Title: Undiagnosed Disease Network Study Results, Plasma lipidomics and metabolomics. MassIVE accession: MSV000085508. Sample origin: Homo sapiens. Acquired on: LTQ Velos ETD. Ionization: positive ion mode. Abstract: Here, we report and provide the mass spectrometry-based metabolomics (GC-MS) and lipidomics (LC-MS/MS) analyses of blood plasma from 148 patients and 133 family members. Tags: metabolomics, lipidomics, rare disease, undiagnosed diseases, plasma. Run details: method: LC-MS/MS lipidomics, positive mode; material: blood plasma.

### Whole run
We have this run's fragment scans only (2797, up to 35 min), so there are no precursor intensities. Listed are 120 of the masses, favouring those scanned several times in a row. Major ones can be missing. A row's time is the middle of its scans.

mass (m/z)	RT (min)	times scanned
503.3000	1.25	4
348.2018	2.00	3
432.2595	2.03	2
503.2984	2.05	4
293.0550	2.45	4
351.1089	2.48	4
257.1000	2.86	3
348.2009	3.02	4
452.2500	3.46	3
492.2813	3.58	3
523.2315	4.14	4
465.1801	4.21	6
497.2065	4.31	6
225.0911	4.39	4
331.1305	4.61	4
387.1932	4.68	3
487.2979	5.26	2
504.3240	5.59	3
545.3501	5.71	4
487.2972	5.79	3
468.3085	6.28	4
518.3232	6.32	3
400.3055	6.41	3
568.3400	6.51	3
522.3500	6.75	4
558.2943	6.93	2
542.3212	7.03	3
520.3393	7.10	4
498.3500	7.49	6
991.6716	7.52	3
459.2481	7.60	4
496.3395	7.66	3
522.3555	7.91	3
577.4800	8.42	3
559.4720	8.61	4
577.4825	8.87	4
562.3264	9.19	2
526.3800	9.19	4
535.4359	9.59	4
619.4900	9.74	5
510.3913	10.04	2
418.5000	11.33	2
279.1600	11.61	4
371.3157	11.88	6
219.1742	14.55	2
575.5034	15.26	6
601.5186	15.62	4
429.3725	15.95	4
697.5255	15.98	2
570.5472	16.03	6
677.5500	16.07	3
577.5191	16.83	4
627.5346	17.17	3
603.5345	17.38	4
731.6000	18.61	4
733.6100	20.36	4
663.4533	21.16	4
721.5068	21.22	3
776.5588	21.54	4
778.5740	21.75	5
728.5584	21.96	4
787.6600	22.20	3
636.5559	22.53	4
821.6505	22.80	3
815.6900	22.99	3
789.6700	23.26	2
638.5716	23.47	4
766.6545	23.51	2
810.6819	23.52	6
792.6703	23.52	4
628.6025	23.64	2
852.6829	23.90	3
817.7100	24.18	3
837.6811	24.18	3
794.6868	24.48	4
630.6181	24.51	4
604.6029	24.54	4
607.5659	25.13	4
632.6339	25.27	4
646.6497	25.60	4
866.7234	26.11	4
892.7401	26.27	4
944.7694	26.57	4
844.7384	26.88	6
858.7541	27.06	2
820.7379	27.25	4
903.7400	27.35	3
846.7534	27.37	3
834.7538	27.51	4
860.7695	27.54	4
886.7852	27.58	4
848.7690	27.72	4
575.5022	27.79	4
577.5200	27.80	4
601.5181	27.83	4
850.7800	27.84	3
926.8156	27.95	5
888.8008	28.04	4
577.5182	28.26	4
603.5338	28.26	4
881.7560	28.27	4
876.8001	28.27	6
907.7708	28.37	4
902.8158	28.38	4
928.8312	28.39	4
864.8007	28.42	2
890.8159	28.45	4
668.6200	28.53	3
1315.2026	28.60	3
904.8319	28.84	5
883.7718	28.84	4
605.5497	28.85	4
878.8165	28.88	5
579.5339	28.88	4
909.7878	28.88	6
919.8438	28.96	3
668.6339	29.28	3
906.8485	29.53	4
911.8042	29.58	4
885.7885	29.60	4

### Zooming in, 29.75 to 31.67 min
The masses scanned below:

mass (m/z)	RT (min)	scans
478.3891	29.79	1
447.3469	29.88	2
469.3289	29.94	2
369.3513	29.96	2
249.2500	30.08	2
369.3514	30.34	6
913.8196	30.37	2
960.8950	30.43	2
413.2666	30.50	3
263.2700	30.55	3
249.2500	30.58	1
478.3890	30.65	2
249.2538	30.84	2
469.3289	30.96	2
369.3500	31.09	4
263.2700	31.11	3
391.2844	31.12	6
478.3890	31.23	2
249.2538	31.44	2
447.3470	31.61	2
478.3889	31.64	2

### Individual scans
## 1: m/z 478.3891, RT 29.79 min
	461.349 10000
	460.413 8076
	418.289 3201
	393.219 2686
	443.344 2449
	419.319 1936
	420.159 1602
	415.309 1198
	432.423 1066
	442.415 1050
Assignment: Ion formula probably C29H52NO4+.

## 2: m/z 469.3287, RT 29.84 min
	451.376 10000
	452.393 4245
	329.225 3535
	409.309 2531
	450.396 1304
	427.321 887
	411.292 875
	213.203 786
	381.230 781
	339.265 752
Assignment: Ion formula probably C28H46NaO4+. Another ion of the same compound would help confirm this.

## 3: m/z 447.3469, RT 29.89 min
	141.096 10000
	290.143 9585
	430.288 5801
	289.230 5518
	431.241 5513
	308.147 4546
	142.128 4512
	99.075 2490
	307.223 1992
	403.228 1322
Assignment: Ion formula probably C28H47O4+. A better scan would help confirm this. Some main peaks are unassigned, so the spectrum may be mixed.

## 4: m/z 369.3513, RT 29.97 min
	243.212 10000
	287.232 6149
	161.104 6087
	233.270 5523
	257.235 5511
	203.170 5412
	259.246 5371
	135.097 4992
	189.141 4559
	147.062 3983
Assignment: Ion formula probably C27H45+. Some main peaks are unassigned, so the spectrum may be mixed.

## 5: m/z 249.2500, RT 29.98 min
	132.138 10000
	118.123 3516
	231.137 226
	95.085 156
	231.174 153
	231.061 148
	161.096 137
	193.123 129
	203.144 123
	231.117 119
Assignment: No formula scored well. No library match.

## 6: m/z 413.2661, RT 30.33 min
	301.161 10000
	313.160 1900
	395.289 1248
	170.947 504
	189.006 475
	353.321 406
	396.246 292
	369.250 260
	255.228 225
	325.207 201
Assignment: Ion formula probably C24H38NaO4+. A better scan would help confirm this. Some main peaks are unassigned, so the spectrum may be mixed.

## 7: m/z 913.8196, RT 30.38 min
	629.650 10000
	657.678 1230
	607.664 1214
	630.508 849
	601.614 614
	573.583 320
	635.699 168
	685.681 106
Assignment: The ion is C57H110NaO6+. A better scan would help confirm this.

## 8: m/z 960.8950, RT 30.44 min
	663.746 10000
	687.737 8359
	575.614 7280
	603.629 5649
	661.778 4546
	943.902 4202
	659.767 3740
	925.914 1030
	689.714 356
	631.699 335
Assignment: The ion is C61H118NO6+.

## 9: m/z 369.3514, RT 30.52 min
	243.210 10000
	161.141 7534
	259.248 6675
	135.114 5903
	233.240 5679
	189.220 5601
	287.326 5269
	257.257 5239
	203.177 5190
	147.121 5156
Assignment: Ion formula probably C27H45+. Some main peaks are unassigned, so the spectrum may be mixed.

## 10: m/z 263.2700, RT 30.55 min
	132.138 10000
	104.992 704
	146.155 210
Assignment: Ion formula probably C14H35N2O2+.
Assigned peaks: m/z 132.138 C7H18NO+

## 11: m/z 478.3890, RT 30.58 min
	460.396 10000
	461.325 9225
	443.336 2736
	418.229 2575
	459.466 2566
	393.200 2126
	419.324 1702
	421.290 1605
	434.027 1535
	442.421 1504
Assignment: Ion formula probably C29H52NO4+. Some main peaks are unassigned, so the spectrum may be mixed.

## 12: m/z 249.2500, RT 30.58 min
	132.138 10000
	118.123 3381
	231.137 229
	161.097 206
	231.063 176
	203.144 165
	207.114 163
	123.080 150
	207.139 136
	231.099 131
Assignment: No formula scored well. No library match.

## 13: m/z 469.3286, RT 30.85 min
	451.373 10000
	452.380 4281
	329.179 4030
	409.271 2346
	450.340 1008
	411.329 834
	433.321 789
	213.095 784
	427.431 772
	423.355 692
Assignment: Ion formula probably C28H46NaO4+. Another ion of the same compound would help confirm this.

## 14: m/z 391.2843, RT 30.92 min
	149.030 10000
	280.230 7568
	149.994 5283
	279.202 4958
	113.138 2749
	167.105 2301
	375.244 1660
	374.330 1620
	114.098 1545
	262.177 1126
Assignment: Ion formula probably C24H39O4+. A better scan would help confirm this. Some main peaks are unassigned, so the spectrum may be mixed.

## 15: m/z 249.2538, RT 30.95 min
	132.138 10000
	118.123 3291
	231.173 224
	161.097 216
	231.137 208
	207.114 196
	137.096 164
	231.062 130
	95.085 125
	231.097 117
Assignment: Small ions: 132.138 C7H18NO+, 118.123 C6H16NO+. No formula scored well. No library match.

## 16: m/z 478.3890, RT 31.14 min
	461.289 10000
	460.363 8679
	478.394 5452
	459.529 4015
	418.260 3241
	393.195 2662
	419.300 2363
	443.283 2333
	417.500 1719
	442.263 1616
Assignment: Ion formula probably C29H52NO4+. A better scan would help confirm this. Some main peaks are unassigned, so the spectrum may be mixed.

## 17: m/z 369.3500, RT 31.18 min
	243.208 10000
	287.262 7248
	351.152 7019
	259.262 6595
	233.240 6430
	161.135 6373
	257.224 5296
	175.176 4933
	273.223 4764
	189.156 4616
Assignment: The ion is C27H45+. A better scan would help confirm this.

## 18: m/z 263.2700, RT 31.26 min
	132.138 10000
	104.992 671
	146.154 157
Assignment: Ion formula probably C14H35N2O2+.
Assigned peaks: m/z 132.138 C7H18NO+

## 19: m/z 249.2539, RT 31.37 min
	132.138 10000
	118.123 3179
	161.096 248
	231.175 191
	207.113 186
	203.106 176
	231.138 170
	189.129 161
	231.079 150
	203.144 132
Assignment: Small ions: 132.138 C7H18NO+, 118.123 C6H16NO+. No formula scored well. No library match.

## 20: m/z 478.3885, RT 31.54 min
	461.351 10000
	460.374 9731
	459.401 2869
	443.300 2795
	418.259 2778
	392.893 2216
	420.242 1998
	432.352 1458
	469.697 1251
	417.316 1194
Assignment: Ion formula probably C29H52NO4+.

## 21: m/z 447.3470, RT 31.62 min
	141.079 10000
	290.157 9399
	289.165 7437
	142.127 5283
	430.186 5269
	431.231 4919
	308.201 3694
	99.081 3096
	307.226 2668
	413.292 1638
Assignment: Ion formula probably C28H47O4+. Some main peaks are unassigned, so the spectrum may be mixed.

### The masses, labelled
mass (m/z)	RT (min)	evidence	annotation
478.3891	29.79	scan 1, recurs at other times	tentatively C29H52NO4+ (perhaps background, or a peak's tail)
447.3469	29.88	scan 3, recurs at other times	tentatively C28H47O4+ (the spectrum may be mixed) (perhaps background, or a peak's tail)
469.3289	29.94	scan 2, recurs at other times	tentatively C28H46NaO4+ (perhaps background, or a peak's tail)
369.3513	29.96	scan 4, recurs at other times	tentatively C27H45+ (the spectrum may be mixed) (perhaps background, or a peak's tail)
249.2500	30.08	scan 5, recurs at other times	not assigned (perhaps background, or a peak's tail)
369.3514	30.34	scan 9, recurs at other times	tentatively C27H45+ (the spectrum may be mixed) (perhaps background, or a peak's tail)
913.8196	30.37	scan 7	probably C57H110NaO6+
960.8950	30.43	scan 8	probably C61H118NO6+
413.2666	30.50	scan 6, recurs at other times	tentatively C24H38NaO4+ (the spectrum may be mixed) (perhaps background, or a peak's tail)
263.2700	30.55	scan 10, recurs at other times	tentatively C14H35N2O2+ (perhaps background, or a peak's tail)
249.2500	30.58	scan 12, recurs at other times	not assigned (perhaps background, or a peak's tail)
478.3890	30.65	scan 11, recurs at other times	tentatively C29H52NO4+ (the spectrum may be mixed) (perhaps background, or a peak's tail)
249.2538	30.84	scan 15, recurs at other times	not assigned (perhaps background, or a peak's tail)
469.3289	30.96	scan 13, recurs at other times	tentatively C28H46NaO4+ (perhaps background, or a peak's tail)
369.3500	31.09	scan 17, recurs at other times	probably C27H45+ (perhaps background, or a peak's tail)
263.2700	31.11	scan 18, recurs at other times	tentatively C14H35N2O2+ (perhaps background, or a peak's tail)
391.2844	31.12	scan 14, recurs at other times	tentatively C24H39O4+ (the spectrum may be mixed) (perhaps background, or a peak's tail)
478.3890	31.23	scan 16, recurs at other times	tentatively C29H52NO4+ (the spectrum may be mixed) (perhaps background, or a peak's tail)
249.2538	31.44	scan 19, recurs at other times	not assigned (perhaps background, or a peak's tail)
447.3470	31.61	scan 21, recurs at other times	tentatively C28H47O4+ (the spectrum may be mixed) (perhaps background, or a peak's tail)
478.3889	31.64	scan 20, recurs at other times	tentatively C29H52NO4+ (perhaps background, or a peak's tail)